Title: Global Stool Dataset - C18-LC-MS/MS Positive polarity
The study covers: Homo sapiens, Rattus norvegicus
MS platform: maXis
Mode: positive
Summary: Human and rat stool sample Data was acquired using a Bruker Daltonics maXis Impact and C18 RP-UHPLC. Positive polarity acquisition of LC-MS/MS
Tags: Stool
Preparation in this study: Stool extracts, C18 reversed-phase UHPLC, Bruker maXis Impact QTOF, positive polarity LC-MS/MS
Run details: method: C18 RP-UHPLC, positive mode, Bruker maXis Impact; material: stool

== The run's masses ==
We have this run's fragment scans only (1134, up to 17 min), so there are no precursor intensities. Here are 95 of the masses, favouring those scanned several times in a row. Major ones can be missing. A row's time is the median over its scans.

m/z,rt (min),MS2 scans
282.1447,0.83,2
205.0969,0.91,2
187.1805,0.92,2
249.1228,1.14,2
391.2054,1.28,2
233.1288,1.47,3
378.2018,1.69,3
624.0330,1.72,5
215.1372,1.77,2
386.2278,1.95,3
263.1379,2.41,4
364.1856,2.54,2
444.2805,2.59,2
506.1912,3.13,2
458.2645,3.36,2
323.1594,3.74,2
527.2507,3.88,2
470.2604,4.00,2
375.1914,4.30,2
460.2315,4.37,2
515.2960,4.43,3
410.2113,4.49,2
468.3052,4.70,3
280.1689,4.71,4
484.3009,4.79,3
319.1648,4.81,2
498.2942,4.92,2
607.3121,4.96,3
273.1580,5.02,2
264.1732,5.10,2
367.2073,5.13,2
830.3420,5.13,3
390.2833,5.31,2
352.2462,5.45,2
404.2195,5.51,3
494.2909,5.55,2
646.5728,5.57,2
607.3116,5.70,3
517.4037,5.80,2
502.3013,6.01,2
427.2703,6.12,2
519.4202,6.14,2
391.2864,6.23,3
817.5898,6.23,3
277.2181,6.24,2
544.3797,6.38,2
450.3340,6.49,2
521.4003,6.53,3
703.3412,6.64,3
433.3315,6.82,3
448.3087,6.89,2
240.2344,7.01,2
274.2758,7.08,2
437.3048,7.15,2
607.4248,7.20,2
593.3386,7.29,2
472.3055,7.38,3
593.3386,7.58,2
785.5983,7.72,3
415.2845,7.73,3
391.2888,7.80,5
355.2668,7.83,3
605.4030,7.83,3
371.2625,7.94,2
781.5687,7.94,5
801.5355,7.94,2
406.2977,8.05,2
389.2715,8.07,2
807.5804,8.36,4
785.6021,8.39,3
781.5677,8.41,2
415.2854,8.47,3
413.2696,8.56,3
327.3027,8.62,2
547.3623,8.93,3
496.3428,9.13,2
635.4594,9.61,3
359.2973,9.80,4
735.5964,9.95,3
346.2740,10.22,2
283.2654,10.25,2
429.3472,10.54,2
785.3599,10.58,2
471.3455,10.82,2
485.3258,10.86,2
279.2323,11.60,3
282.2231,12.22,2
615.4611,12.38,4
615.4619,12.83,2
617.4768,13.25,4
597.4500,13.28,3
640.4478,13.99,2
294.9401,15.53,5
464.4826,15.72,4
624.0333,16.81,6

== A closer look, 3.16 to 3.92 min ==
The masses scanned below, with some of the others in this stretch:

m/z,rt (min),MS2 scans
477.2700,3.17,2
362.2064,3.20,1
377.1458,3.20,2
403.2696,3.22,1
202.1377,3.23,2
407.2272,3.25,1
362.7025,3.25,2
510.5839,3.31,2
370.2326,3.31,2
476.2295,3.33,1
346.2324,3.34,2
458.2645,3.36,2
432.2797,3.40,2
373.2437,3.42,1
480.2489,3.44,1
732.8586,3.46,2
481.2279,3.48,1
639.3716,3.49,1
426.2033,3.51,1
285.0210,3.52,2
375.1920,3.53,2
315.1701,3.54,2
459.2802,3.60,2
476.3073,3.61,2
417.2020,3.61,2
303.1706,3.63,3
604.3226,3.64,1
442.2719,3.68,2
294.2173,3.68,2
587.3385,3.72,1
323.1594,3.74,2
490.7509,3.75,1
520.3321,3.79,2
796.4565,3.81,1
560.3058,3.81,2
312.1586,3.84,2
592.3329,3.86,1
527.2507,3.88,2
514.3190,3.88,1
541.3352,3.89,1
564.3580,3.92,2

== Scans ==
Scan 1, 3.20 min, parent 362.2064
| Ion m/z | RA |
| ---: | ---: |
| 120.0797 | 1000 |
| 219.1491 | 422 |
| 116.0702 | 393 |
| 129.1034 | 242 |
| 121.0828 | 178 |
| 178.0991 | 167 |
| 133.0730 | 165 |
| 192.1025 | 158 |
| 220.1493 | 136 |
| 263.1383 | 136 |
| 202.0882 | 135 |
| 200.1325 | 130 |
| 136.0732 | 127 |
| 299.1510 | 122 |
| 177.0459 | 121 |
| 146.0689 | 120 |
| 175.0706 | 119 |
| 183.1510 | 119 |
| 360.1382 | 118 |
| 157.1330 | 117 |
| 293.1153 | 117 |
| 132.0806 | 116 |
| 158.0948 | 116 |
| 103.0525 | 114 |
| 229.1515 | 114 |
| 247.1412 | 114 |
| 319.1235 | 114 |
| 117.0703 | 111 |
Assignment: Fragments with one fitting formula: 132.0806 C9H10N+, 129.1034 C6H13N2O+, 117.0703 C9H9+, 116.0702 C5H10NO2+.

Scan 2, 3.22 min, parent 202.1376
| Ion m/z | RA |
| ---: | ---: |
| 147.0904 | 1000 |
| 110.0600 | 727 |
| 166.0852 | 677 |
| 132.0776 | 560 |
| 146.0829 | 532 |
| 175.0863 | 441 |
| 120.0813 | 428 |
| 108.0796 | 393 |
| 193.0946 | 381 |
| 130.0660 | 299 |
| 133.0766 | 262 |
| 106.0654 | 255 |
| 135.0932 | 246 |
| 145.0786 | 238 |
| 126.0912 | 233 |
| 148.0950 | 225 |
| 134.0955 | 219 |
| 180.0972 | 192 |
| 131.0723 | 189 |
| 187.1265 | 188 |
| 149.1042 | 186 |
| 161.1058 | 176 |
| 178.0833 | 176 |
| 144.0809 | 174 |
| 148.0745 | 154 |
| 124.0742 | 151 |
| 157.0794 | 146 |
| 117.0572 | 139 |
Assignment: Losses from the precursor: C2H7N to 157.0794.

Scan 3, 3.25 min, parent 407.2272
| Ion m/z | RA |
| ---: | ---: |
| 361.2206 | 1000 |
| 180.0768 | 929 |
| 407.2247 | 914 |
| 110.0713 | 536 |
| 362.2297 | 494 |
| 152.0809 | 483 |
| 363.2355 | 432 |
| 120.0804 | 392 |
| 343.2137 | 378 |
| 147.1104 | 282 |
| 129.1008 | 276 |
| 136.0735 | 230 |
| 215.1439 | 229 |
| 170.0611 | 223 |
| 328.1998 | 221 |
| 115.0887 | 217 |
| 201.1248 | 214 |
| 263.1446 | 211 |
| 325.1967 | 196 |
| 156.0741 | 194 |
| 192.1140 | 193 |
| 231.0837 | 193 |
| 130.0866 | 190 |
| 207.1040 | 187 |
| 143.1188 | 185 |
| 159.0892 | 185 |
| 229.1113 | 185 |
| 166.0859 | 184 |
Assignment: Ranked ion formulas (unconfirmed): C15H31N6O7+ 0.19. Losses from the precursor: CO2 to 363.2355, CH2O2 to 361.2206. Fragments with one fitting formula: 143.1188 C7H15N2O+, 110.0713 C5H8N3+. Often a marker: 110.0713 (histidine immonium); isomers are possible.

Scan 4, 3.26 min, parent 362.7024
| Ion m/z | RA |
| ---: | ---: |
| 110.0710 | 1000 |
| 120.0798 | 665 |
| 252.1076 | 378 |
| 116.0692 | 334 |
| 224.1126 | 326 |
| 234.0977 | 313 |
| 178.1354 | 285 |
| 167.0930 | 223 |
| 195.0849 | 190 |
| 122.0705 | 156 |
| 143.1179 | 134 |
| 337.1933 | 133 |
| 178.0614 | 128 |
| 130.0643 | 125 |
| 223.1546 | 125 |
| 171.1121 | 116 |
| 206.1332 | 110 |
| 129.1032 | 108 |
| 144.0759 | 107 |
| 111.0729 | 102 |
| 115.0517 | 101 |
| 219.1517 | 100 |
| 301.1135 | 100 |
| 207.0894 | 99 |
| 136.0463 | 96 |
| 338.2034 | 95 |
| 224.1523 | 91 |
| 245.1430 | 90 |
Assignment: Fragments with one fitting formula: 129.1032 C6H13N2O+, 110.0710 C5H8N3+. Often a marker: 110.0710 (histidine immonium); isomers are possible.

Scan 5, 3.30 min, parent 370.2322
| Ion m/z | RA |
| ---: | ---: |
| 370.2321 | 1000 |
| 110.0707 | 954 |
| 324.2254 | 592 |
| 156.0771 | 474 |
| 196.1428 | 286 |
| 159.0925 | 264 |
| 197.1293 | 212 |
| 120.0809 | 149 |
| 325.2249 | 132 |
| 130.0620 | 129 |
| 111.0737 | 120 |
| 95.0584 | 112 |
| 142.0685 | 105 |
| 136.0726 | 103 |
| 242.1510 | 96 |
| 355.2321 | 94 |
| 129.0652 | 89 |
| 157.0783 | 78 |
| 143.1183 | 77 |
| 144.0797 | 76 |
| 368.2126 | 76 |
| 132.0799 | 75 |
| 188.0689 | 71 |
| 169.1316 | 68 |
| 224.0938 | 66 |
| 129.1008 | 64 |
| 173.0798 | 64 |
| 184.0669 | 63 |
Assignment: Losses from the precursor: CH2O2 to 324.2254. Fragments with one fitting formula: 159.0925 C10H11N2+, 156.0771 C6H10N3O2+, 120.0809 C8H10N+. Often a marker: 159.0925 (tryptophan immonium), 120.0809 (phenylalanine immonium); isomers are possible.

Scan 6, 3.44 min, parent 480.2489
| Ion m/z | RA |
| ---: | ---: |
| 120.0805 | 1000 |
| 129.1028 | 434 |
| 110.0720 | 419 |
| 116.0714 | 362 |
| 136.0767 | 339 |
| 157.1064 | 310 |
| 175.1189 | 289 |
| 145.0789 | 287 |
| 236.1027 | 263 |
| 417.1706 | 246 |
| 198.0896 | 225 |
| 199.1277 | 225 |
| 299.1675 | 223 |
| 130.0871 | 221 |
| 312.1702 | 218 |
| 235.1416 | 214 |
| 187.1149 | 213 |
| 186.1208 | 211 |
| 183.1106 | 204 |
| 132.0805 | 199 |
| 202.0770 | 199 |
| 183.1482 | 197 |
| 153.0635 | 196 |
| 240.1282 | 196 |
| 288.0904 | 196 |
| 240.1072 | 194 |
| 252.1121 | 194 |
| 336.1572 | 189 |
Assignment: Tentative composition C25H35N3NaO5+. Another ion of the same compound would help confirm this.

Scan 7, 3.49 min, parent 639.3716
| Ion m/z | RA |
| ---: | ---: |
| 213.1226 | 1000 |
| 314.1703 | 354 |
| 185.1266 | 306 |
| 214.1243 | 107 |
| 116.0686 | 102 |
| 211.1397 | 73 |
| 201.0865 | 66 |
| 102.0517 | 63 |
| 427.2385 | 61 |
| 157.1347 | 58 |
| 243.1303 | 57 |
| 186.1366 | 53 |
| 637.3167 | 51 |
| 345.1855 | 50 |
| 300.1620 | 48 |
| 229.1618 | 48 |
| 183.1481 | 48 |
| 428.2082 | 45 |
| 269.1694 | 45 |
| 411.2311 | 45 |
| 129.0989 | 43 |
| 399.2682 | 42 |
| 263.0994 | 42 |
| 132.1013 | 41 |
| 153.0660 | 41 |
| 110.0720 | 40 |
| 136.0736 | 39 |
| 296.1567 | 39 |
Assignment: Ion C30H51N6O9+, likely [M+H]+ of C30H50N6O9; structure open. Likely class: Polypeptides.

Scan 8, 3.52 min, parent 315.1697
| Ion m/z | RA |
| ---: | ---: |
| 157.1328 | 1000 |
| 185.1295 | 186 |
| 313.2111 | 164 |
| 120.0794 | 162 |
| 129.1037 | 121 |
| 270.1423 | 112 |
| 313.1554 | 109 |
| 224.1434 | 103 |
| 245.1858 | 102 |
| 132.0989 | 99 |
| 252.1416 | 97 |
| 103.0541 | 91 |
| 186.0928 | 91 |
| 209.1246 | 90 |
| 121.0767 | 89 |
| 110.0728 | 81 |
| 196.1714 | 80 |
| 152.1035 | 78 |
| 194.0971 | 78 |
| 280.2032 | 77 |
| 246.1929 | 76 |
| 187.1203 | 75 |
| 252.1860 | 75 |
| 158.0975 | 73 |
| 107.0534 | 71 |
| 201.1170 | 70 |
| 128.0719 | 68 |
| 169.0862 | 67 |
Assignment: Fragments with one fitting formula: 158.0975 C11H12N+, 128.0719 C6H10NO2+, 121.0767 C7H9N2+, 103.0541 C8H7+.

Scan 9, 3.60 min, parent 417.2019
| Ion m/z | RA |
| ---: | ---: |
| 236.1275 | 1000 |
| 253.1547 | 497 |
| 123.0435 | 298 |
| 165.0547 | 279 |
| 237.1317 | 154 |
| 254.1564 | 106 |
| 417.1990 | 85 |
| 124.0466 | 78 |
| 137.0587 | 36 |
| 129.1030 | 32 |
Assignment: Ion C22H29N2O6+, likely [M+H]+ of C22H28N2O6; structure open.
Chance of each structure for C22H28N2O6 [M+H]+: O=C(CCc1ccc(O)c(O)c1)NCCCCNC(=O)CCc1ccc(O)c(O)c1 (in silico) 0.21 | O=C(CCc1ccc(O)cc1O)NCCCCNC(=O)CCc1ccc(O)cc1O 0.04 | not listed 0.75

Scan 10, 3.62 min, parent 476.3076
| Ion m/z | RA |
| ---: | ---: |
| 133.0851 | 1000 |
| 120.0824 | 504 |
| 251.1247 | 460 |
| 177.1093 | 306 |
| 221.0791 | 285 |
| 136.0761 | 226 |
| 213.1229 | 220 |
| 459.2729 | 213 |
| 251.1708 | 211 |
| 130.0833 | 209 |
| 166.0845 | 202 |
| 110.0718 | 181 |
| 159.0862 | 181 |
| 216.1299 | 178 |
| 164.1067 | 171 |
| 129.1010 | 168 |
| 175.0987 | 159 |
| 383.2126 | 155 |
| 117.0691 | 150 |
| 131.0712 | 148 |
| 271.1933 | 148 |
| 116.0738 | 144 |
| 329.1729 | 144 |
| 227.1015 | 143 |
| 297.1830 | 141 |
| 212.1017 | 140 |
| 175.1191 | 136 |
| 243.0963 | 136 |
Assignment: Tentative composition C20H46NO11+. A better scan would help confirm this.

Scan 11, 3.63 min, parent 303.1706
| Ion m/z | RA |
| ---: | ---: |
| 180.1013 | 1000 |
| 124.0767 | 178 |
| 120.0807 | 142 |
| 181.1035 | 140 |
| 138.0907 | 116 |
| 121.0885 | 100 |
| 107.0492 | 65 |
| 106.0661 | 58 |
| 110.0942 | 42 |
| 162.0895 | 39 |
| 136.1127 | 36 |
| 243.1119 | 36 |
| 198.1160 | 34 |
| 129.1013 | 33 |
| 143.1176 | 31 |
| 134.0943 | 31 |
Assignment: Tentative composition C17H23N2O3+. A better scan would help confirm this.

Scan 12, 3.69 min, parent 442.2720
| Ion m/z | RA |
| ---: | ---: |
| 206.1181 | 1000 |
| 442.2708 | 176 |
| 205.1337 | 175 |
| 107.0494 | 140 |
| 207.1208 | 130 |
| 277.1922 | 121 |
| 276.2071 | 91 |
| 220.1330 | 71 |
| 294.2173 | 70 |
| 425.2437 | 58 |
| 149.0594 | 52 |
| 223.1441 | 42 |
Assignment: Ion C25H36N3O4+, likely [M+H]+ of C25H35N3O4; structure open. Likely class: Phenols.
Chance of each structure for C25H35N3O4 [M+H]+: NCCCCN(CCCNC(=O)CCc1ccc(O)cc1)C(=O)CCc1ccc(O)cc1 (in silico) 0.11 | O=C(CCc1ccc(O)cc1)NCCCCNCCCNC(=O)CCc1ccc(O)cc1 (in silico) 0.05 | not listed 0.84

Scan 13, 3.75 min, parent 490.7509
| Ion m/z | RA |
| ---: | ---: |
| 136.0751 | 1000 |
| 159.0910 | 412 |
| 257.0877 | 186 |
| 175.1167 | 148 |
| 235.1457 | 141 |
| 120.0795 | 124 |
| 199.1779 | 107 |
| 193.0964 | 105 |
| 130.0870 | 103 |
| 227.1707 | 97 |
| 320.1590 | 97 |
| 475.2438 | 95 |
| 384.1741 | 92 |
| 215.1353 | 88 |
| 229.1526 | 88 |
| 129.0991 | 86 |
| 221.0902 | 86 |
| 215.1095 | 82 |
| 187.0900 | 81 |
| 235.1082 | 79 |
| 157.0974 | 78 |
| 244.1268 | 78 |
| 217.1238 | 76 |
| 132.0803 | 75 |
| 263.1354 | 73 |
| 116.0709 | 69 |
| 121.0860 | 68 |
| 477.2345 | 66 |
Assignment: Fragments with one fitting formula: 130.0870 C6H12NO2+, 121.0860 C5H13O3+, 116.0709 C5H10NO2+.

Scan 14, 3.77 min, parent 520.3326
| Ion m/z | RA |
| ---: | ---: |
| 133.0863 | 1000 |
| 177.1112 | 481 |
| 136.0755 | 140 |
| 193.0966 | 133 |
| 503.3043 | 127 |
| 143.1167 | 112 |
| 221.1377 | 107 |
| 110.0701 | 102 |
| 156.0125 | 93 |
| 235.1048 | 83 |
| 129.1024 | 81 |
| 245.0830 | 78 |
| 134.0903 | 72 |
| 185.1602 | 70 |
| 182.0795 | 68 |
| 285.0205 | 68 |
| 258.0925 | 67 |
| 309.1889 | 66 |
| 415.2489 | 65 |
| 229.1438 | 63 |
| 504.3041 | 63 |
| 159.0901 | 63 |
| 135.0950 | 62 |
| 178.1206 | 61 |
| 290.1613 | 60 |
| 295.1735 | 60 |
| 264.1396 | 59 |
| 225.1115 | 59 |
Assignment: [M+NH4]+ of C22H46O12, probably undecaethylene glycol, OCCOCCOCCOCCOCCOCCOCCOCCOCCOCCOCCO. A better scan would help confirm this.
Chance of each structure for C22H46O12 [M+NH4]+: undecaethylene glycol, OCCOCCOCCOCCOCCOCCOCCOCCOCCOCCOCCO 0.79 | CCOC(O)COCCOCCOCCOCCOCCOCCOCCOCCOCCO 0.03 | not listed 0.18

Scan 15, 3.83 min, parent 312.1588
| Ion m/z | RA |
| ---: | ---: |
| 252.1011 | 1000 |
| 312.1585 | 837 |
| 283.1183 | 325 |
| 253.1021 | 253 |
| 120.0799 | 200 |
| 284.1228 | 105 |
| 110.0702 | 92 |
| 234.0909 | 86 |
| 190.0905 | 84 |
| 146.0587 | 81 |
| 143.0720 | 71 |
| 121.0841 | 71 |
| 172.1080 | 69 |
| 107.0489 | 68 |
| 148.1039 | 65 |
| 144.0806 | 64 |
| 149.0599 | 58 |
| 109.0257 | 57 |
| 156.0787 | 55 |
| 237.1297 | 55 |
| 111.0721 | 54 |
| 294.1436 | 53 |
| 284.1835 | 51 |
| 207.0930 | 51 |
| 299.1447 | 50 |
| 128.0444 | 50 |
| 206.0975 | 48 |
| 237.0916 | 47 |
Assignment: Fragments: 252.1011 C14H15NNaO2+, 120.0799 C6H11NNa+. Tentative composition C17H23NNaO3+.

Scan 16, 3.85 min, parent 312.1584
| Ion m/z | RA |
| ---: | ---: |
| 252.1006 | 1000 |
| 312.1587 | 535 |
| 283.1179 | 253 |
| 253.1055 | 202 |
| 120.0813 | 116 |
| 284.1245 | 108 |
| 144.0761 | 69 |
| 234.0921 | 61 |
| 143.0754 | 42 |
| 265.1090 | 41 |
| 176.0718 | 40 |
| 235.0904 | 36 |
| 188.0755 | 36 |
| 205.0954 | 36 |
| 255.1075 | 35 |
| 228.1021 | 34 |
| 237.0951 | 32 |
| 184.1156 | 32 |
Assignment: Ranked ion formulas (unconfirmed): C15H26N3S2+ 0.12. Fragments with one fitting formula: 120.0813 C8H10N+.

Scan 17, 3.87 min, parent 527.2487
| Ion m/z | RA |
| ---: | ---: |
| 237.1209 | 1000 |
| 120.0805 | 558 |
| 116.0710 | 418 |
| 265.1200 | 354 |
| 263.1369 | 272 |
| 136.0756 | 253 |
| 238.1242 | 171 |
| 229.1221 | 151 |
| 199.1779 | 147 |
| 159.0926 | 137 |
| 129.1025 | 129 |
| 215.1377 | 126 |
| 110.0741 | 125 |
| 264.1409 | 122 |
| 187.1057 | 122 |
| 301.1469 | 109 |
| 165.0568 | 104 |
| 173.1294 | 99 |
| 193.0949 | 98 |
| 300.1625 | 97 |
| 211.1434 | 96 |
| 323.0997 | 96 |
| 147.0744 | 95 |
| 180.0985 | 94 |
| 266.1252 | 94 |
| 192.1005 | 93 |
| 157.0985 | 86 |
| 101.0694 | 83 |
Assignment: Fragments with one fitting formula: 159.0926 C10H11N2+, 120.0805 C8H10N+, 116.0710 C5H10NO2+. Often a marker: 120.0805 (phenylalanine immonium); isomers are possible.

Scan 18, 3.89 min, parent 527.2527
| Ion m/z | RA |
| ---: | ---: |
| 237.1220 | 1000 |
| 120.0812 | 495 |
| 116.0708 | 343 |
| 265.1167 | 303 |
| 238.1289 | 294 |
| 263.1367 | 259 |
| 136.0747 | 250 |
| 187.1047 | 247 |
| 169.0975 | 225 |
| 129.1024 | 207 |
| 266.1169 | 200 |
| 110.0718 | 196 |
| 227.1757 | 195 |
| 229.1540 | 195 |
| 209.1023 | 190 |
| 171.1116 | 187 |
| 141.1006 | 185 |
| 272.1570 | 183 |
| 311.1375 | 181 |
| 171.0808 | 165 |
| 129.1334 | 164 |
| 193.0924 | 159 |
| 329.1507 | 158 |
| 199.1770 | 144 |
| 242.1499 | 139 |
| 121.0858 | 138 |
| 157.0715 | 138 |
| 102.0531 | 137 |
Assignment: Tentative composition C27H35N4O7+.

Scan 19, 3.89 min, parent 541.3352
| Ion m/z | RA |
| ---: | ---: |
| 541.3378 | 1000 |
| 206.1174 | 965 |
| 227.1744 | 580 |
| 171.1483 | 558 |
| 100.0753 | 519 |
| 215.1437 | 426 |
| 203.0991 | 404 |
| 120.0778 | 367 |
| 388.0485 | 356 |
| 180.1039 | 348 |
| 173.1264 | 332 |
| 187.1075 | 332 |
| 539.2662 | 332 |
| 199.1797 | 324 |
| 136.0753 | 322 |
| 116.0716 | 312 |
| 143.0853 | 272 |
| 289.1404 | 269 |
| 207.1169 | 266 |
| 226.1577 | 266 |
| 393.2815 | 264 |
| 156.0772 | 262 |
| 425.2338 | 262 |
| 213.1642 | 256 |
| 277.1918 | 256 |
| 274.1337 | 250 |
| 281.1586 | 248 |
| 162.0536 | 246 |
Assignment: Fragments with one fitting formula: 156.0772 C6H10N3O2+, 143.0853 C11H11+, 116.0716 C5H10NO2+.

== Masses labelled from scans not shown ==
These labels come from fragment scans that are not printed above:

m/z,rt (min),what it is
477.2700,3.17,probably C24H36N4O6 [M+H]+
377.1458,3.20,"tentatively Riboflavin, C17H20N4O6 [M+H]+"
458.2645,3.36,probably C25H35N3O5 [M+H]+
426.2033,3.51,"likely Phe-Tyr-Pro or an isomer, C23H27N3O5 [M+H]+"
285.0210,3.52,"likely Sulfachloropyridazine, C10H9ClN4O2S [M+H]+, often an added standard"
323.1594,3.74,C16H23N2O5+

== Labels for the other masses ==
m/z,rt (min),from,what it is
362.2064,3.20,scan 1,unlabelled
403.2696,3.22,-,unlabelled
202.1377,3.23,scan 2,unlabelled
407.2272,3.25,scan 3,unlabelled
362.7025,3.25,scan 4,unlabelled
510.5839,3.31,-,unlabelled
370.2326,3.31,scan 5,unlabelled
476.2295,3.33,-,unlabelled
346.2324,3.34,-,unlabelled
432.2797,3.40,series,"probably an ethoxylated polymer, one of a series 44.026 Da apart in neutral mass"
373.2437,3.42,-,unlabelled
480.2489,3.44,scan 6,tentatively C25H35N3NaO5+
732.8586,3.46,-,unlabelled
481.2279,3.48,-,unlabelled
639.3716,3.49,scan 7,probably C30H50N6O9 [M+H]+
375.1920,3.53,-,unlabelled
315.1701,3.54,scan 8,unlabelled
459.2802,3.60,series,"probably an ethoxylated polymer, one of a series 44.026 Da apart in neutral mass"
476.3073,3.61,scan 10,"tentatively C20H46NO11+, in a PEG-type series, so probably a contaminant"
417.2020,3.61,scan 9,probably C22H28N2O6 [M+H]+
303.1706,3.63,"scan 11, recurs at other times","tentatively C17H23N2O3+ (perhaps background, or a peak's tail)"
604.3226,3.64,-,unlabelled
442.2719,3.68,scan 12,probably C25H35N3O4 [M+H]+
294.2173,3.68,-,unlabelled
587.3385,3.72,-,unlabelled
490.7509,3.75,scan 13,unlabelled
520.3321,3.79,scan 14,"likely undecaethylene glycol, C22H46O12 [M+NH4]+, usually a lab contaminant"
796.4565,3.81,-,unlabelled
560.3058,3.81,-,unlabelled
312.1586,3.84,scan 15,tentatively C17H23NNaO3+
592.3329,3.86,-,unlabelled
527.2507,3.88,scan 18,tentatively C27H35N4O7+
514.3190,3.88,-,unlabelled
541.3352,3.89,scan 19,unlabelled
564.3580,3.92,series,"probably an ethoxylated polymer, one of a series 44.026 Da apart in neutral mass"